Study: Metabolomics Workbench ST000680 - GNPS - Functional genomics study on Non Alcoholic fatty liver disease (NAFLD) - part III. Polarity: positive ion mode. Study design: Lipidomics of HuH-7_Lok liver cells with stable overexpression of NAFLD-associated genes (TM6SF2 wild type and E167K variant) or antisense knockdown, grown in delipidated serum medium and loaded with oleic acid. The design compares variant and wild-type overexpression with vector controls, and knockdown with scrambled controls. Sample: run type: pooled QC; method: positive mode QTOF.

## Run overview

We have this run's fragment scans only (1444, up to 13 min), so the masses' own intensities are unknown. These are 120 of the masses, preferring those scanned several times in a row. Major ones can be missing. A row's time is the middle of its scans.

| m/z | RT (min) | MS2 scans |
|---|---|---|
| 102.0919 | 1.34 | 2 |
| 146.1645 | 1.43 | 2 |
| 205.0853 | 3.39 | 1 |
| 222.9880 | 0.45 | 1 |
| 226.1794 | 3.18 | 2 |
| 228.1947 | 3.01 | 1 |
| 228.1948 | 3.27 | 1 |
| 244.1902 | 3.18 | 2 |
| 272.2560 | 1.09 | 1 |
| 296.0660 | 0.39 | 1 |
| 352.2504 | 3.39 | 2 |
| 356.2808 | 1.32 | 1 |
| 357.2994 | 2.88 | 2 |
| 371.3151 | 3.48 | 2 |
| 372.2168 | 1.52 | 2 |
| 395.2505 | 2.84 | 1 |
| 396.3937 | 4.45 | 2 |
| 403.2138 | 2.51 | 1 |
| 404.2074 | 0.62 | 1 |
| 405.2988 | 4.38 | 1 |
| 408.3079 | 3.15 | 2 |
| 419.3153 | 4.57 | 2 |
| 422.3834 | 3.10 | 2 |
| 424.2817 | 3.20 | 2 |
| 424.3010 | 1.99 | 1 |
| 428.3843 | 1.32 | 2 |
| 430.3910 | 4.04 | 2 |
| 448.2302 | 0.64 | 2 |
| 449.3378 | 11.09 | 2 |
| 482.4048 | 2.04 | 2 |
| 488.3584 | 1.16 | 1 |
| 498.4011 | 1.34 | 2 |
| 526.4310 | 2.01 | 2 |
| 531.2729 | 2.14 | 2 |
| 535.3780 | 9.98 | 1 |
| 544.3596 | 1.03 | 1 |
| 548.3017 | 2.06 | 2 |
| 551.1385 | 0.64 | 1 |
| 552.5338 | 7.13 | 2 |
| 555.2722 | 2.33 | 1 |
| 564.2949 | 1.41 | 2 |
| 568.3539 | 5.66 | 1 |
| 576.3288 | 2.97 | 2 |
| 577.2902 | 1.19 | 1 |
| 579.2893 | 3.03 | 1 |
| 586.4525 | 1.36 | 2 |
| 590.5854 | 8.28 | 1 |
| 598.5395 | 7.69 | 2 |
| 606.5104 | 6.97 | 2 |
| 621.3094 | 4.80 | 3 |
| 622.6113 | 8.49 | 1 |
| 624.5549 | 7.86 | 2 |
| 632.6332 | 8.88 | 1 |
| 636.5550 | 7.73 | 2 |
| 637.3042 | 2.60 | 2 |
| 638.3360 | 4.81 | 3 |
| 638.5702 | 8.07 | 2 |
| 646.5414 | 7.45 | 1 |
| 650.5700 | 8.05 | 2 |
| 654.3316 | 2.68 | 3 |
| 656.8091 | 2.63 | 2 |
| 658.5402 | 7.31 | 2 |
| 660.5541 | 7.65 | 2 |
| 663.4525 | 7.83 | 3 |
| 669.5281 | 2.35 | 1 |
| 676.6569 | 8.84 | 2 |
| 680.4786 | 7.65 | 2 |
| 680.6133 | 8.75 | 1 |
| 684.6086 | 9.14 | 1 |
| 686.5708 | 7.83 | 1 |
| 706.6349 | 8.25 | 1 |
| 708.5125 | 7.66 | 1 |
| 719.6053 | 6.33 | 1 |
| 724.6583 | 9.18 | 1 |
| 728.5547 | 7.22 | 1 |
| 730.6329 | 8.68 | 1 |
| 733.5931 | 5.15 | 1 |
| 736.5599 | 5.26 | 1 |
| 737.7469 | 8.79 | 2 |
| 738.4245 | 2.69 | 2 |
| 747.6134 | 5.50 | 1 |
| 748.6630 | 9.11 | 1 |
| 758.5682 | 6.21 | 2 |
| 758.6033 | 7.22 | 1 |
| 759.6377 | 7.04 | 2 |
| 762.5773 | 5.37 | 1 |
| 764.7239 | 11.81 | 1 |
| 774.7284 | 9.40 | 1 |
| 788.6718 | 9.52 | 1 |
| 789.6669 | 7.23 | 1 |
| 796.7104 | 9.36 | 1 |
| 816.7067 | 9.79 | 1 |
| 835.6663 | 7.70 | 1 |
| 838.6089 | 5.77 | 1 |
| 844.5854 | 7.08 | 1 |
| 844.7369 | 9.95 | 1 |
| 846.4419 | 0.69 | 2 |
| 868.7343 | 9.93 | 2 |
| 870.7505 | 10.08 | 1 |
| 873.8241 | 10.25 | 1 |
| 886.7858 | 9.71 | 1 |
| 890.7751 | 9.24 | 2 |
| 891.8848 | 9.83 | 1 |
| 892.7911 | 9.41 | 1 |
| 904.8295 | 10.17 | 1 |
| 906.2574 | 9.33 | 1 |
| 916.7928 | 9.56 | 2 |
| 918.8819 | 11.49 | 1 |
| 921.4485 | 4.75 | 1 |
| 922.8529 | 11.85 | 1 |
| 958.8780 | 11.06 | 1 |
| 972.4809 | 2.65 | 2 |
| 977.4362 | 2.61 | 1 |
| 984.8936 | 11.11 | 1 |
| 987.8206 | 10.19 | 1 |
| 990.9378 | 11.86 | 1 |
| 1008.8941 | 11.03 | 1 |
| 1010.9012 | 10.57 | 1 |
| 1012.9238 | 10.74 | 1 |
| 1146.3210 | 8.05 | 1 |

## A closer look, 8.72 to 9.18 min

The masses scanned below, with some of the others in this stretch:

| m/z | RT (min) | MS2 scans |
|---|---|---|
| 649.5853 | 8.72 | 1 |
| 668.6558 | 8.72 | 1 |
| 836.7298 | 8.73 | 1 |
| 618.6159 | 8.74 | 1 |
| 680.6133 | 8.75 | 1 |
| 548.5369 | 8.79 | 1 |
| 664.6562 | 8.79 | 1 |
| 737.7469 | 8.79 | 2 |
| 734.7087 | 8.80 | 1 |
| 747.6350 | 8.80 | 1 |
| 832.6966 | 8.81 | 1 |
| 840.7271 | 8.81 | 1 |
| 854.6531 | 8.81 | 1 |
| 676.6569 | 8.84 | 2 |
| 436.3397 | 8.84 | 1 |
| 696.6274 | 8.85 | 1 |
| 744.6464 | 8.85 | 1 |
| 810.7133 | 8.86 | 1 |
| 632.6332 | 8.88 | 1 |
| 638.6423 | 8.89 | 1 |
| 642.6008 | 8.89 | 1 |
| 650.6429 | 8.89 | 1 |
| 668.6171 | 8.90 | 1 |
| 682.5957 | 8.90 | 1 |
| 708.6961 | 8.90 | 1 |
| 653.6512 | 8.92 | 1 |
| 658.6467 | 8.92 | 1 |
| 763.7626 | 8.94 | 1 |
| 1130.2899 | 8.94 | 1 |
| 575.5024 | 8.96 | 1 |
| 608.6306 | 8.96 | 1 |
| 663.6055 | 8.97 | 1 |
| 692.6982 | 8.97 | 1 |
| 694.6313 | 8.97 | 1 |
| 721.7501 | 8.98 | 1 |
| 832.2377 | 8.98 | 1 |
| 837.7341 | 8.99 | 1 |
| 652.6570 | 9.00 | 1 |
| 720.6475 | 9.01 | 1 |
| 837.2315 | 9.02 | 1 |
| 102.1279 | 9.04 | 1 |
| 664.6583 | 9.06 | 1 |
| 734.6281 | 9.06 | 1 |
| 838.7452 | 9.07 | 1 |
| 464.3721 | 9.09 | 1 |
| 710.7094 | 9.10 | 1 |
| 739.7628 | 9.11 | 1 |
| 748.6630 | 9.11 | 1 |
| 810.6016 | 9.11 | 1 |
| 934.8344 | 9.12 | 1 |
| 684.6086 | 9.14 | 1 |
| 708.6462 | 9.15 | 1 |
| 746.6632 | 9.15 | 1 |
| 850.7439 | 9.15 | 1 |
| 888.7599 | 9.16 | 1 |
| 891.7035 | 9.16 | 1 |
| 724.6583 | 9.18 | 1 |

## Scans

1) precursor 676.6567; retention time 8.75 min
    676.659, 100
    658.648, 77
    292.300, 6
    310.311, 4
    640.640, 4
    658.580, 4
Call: Tentatively the lipid Cer 44:2;O2 (C44H85NO3, [M+H]+).
Peak formulas, by exact mass:
- m/z 292.300 C20H38N+
- m/z 310.311 C20H40NO+
- m/z 640.640 C44H82NO+
- m/z 658.648 C44H84NO2+
- m/z 676.659 C44H86NO3+ precursor

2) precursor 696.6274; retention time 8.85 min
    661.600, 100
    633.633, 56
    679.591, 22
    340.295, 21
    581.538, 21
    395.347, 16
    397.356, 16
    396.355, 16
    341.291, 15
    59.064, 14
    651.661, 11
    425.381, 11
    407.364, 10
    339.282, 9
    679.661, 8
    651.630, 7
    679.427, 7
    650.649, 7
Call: Composition C46H82NO3+; not identified further. This scan alone may not settle the call.

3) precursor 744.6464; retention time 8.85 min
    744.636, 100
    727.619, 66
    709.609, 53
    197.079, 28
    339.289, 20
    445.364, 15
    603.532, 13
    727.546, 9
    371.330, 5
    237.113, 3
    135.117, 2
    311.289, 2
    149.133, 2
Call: The fragments point to diacylglycerol: DG 18:1_26:4, C47H82O5, [M+NH4]+. Chain lengths come from the fragments; sn-positions and double-bond positions are open.
Peak formulas, by exact mass:
- m/z 339.289 C21H39O3+
- m/z 371.330 C26H43O+
- m/z 603.532 C39H71O4+
- m/z 709.609 C47H81O4+
- m/z 727.619 C47H83O5+

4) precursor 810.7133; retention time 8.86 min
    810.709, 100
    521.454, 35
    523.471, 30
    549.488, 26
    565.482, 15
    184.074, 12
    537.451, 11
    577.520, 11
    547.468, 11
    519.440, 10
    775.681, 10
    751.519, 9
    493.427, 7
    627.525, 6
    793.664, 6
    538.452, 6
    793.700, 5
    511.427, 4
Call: Precursor loses H2O + NH3 to 775.681. No formula scored well. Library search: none. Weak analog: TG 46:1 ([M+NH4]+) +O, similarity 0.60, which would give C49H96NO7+.

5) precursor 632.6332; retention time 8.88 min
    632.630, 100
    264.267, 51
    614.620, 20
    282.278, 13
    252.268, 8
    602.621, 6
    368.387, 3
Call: Composition C42H82NO2+; not identified further.
Peak formulas, by exact mass:
- m/z 252.268 C17H34N+
- m/z 264.267 C18H34N+
- m/z 282.278 C18H36NO+
- m/z 368.387 C24H50NO+
- m/z 602.621 C41H80NO+
- m/z 614.620 C42H80NO+
- m/z 632.630 C42H82NO2+ precursor

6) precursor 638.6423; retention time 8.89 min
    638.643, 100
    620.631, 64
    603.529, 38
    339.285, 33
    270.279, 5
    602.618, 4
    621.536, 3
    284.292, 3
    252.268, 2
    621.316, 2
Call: Composition C41H84NO3+; not identified further. This scan alone may not settle the call.

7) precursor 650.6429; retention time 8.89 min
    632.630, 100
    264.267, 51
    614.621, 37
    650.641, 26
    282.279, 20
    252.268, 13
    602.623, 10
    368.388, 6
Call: Level 3: Cer 18:1;O2/24:0 | C42H83NO3 | [M+H]+. Double-bond positions are not determined.
Peak formulas, by exact mass:
- m/z 252.268 C17H34N+
- m/z 264.267 C18H34N+
- m/z 282.279 C18H36NO+
- m/z 368.388 C24H50NO+
- m/z 602.623 C41H80NO+
- m/z 614.621 C42H80NO+
- m/z 632.630 C42H82NO2+
- m/z 650.641 C42H84NO3+ precursor

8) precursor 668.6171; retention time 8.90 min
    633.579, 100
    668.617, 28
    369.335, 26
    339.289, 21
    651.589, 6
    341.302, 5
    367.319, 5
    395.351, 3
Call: Fragments are those of a diacylglycerol. Mass fits DG 18:1_20:0, C41H78O5, as [M+NH4]+.
Peak formulas, by exact mass:
- m/z 339.289 C21H39O3+
- m/z 367.319 C23H43O3+
- m/z 369.335 C23H45O3+
- m/z 633.579 C41H77O4+
- m/z 651.589 C41H79O5+
- m/z 668.617 C41H82NO5+ precursor

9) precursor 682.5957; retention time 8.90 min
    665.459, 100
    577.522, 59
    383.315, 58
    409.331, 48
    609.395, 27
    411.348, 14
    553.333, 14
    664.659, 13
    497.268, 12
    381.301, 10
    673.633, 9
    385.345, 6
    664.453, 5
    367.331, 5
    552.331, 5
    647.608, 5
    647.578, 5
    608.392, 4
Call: Composition C41H80NO6+; not identified further. This scan alone may not settle the call.
Peak formulas, by exact mass:
- m/z 381.301 C23H41O4+
- m/z 383.315 C23H43O4+
- m/z 409.331 C25H45O4+
- m/z 411.348 C25H47O4+

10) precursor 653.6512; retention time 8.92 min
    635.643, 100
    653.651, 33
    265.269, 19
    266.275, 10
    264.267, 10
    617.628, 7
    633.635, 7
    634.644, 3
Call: Precursor loses H2O to 635.643. Formula candidates: C41H85N2O3+ 0.89. Top candidate: [M+H]+ of C41H84N2O3. If C41H85N2O3+: fragment formulas: 635.643 C41H83N2O2+, 264.267 C18H34N+. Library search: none.

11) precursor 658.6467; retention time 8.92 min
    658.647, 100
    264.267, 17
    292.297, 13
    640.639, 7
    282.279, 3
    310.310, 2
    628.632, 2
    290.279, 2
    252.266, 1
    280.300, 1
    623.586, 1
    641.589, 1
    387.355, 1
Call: Composition C44H84NO2+; not identified further.
Peak formulas, by exact mass:
- m/z 264.267 C18H34N+
- m/z 280.300 C19H38N+
- m/z 282.279 C18H36NO+
- m/z 310.310 C20H40NO+
- m/z 640.639 C44H82NO+
- m/z 658.647 C44H84NO2+ precursor

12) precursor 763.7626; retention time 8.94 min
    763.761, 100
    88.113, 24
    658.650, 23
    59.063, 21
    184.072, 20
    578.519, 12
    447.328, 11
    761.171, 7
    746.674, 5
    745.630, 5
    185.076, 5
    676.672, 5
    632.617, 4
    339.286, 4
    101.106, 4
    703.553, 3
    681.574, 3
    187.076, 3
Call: Low-mass fragments fit 101.106 C5H13N2+, 88.113 C5H14N+. No formula scored well. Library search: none.

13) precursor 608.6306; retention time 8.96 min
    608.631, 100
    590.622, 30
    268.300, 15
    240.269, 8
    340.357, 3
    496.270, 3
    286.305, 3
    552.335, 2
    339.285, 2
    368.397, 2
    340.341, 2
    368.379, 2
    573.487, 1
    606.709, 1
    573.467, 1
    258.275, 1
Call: Precursor loses H2O to 590.622. Formula candidates: C40H82NO2+ 0.95. Top candidate: [M+H]+ of C40H81NO2. If C40H82NO2+: assigned product ions: 590.622 C40H80NO+, 340.357 C22H46NO+, 268.300 C18H38N+, 240.269 C16H34N+. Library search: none.

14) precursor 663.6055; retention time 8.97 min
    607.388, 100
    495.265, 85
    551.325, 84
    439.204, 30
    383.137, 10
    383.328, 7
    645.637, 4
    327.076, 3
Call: Composition C44H80NaO2+; not identified further. Another ion of the same compound would help confirm this. Much of the strong signal is not assigned to this ion.

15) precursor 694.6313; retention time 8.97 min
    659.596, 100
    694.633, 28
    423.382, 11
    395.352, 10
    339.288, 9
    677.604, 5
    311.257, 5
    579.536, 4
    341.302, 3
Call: C43H84NO5+; most likely C43H80O5 as [M+NH4]+. No structure assigned.
Peak formulas, by exact mass:
- m/z 311.257 C19H35O3+
- m/z 339.288 C21H39O3+
- m/z 395.352 C25H47O3+
- m/z 423.382 C27H51O3+
- m/z 659.596 C43H79O4+
- m/z 677.604 C43H81O5+
- m/z 694.633 C43H84NO5+ precursor

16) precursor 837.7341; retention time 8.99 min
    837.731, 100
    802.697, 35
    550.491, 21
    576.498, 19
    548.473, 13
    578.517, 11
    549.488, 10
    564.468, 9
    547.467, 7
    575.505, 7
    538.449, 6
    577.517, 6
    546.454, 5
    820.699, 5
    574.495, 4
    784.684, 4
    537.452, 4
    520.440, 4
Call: Tentative composition C51H98NO7+. The selected precursor is its M+1 isotope peak.

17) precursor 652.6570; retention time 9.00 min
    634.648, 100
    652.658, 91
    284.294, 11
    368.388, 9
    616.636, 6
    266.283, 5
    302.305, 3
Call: Cer 42:0;O2, C42H85NO3, [M+H]+ (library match). Only the total of carbons and double bonds is known.
Peak formulas, by exact mass:
- m/z 266.283 C18H36N+
- m/z 284.294 C18H38NO+
- m/z 302.305 C18H40NO2+
- m/z 368.388 C24H50NO+
- m/z 616.636 C42H82NO+
- m/z 634.648 C42H84NO2+
- m/z 652.658 C42H86NO3+ precursor

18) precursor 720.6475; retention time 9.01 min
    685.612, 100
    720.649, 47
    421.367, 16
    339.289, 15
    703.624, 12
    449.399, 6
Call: Tentative composition C45H86NO5+.
Peak formulas, by exact mass:
- m/z 339.289 C21H39O3+
- m/z 421.367 C27H49O3+
- m/z 449.399 C29H53O3+
- m/z 685.612 C45H81O4+
- m/z 703.624 C45H83O5+
- m/z 720.649 C45H86NO5+ precursor

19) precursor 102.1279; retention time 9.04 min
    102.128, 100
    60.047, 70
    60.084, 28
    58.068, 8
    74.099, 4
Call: Tentative composition C6H16N+.

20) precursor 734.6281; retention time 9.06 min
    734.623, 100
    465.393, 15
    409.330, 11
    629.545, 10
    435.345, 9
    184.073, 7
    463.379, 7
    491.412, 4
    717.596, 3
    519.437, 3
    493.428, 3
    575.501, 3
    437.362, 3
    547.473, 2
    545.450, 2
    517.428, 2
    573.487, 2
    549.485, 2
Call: triacylglycerol; TG 42:3; C45H80O6; [M+NH4]+.
Peak formulas, by exact mass:
- m/z 409.330 C25H45O4+
- m/z 435.345 C27H47O4+
- m/z 437.362 C27H49O4+
- m/z 463.379 C29H51O4+
- m/z 465.393 C29H53O4+
- m/z 491.412 C31H55O4+
- m/z 493.428 C31H57O4+
- m/z 517.428 C33H57O4+
- m/z 547.473 C35H63O4+
- m/z 549.485 C35H65O4+
- m/z 573.487 C37H65O4+
- m/z 575.501 C37H67O4+
- m/z 734.623 C45H84NO6+ precursor

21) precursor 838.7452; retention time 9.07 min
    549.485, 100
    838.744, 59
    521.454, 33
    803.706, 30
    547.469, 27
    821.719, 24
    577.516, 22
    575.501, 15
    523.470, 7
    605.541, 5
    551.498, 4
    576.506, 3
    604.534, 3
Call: C51H100NO7+; most likely C51H96O7 as [M+NH4]+. No structure assigned. Likely class: Glycerolipids.
Peak formulas, by exact mass:
- m/z 521.454 C33H61O4+
- m/z 523.470 C33H63O4+
- m/z 549.485 C35H65O4+
- m/z 577.516 C37H69O4+
- m/z 803.706 C51H95O6+
- m/z 821.719 C51H97O7+
- m/z 838.744 C51H100NO7+ precursor

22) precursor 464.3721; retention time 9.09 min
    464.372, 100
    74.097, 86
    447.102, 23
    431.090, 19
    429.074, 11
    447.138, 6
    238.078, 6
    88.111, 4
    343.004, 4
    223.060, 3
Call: Tentative composition C28H50NO4+. This scan alone may not settle the call.
Peak formulas, by exact mass:
- m/z 74.097 C4H12N+
- m/z 464.372 C28H50NO4+ precursor

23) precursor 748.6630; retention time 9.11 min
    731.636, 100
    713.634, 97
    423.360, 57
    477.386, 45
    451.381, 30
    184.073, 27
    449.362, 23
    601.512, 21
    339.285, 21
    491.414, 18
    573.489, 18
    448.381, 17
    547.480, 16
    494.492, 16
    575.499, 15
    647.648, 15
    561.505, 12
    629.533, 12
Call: Precursor loses NH3 to 731.636. No formula scored well. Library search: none.

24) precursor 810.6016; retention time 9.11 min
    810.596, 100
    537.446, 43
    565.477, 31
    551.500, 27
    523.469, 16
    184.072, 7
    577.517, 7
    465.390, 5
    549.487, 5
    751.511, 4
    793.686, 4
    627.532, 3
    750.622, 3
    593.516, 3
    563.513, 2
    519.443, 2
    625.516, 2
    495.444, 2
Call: C46H85NO8P+; most likely C46H84NO8P as [M+H]+. No structure assigned.
Peak formulas, by exact mass:
- m/z 184.072 C5H15NO4P+
- m/z 519.443 C33H59O4+
- m/z 523.469 C33H63O4+
- m/z 537.446 C33H62O3P+
- m/z 549.487 C35H65O4+
- m/z 551.500 C35H67O4+
- m/z 563.513 C33H72O4P+
- m/z 565.477 C35H66O3P+
- m/z 577.517 C37H69O4+
- m/z 627.532 C41H71O4+
- m/z 810.596 C46H85NO8P+ precursor

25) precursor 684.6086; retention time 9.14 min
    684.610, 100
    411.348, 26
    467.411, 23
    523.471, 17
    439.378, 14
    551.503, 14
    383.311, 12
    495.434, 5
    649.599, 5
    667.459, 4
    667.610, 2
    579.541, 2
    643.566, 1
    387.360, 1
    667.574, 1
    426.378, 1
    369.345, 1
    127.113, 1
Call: Lipid: TG 38:0 (C41H78O6, [M+NH4]+).
Peak formulas, by exact mass:
- m/z 411.348 C25H47O4+
- m/z 439.378 C27H51O4+
- m/z 467.411 C29H55O4+
- m/z 523.471 C33H63O4+
- m/z 551.503 C35H67O4+
- m/z 684.610 C41H82NO6+ precursor

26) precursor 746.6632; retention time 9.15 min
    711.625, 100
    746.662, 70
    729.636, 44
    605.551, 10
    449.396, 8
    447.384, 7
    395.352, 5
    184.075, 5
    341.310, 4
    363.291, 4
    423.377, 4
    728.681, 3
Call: C47H88NO5+; most likely C47H84O5 as [M+NH4]+. No structure assigned.
Peak formulas, by exact mass:
- m/z 184.075 C12H10NO+
- m/z 395.352 C25H47O3+
- m/z 447.384 C29H51O3+
- m/z 449.396 C29H53O3+
- m/z 605.551 C39H73O4+
- m/z 711.625 C47H83O4+
- m/z 729.636 C47H85O5+
- m/z 746.662 C47H88NO5+ precursor

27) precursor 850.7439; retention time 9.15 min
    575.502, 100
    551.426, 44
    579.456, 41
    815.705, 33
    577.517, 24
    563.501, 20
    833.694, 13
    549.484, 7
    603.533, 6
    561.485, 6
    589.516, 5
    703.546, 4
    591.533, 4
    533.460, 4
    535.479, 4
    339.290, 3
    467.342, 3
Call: Tentative composition C52H100NO7+.
Peak formulas, by exact mass:
- m/z 549.484 C35H65O4+
- m/z 561.485 C36H65O4+
- m/z 563.501 C36H67O4+
- m/z 575.502 C37H67O4+
- m/z 577.517 C37H69O4+
- m/z 589.516 C38H69O4+
- m/z 603.533 C39H71O4+

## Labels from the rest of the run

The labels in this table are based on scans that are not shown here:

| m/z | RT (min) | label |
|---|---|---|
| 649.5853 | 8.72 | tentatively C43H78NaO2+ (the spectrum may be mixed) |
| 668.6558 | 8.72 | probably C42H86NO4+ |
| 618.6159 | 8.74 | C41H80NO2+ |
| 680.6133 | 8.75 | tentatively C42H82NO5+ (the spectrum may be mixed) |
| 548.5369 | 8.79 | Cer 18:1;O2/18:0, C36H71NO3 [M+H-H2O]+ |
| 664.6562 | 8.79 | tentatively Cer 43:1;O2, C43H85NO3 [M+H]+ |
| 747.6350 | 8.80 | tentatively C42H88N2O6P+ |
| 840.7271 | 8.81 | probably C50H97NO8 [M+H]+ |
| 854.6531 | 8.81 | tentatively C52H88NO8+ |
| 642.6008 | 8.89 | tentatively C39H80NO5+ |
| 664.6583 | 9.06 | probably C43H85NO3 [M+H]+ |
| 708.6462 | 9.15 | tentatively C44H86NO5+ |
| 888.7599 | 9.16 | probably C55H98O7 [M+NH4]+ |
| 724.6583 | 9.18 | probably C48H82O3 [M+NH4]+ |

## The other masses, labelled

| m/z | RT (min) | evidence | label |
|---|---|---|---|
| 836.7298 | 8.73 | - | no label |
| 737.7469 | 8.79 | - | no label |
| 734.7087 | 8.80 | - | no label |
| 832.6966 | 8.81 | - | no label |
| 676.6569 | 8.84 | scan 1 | tentatively Cer 44:2;O2, C44H85NO3 [M+H]+ |
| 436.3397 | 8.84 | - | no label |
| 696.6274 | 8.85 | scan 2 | probably C46H82NO3+ |
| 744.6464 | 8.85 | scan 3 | DG 18:1_26:4, C47H82O5 [M+NH4]+ |
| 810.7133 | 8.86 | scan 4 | no label |
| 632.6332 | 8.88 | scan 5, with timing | probably [M+H-H2O]+ of the molecule that gives 650.6429 (Cer 18:1;O2/24:0) |
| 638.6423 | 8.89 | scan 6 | probably C41H84NO3+ |
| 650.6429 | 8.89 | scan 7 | Cer 18:1;O2/24:0, C42H83NO3 [M+H]+ |
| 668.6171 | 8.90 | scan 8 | DG 18:1_20:0, C41H78O5 [M+NH4]+ |
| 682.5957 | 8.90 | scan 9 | probably C41H80NO6+ |
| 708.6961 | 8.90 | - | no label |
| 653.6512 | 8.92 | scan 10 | no label |
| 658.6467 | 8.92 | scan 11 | C44H84NO2+ |
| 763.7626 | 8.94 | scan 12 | no label |
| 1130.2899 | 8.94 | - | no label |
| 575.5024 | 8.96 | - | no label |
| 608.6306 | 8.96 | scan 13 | no label |
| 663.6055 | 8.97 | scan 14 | probably C44H80NaO2+ (the spectrum may be mixed) |
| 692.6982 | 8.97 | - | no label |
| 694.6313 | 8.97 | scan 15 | probably C43H80O5 [M+NH4]+ |
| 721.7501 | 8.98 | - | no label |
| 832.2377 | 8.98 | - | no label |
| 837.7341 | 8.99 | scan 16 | perhaps an isotope peak of C51H98NO7+ |
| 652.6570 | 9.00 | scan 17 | putatively Cer 42:0;O2, C42H85NO3 [M+H]+ |
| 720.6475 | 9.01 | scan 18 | tentatively C45H86NO5+ |
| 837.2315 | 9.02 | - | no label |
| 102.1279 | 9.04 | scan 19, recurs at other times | tentatively C6H16N+ (perhaps background, or a peak's tail) |
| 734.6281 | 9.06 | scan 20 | TG 42:3, C45H80O6 [M+NH4]+ |
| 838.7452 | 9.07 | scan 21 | probably C51H96O7 [M+NH4]+ |
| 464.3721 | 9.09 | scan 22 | tentatively C28H50NO4+ |
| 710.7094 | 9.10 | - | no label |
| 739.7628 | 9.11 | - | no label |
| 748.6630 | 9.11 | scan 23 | no label |
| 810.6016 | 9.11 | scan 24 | probably C46H84NO8P [M+H]+ |
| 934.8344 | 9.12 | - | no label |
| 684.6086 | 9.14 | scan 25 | TG 38:0, C41H78O6 [M+NH4]+ |
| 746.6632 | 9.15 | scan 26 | probably C47H84O5 [M+NH4]+ |
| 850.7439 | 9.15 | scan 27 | tentatively C52H100NO7+ |
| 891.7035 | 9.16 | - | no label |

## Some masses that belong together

- At 8.89 min, 2 masses probably come from one molecule, Cer 18:1;O2/24:0 (C42H83NO3): 650.6429 [M+H]+ and 632.6332 [M+H-H2O]+.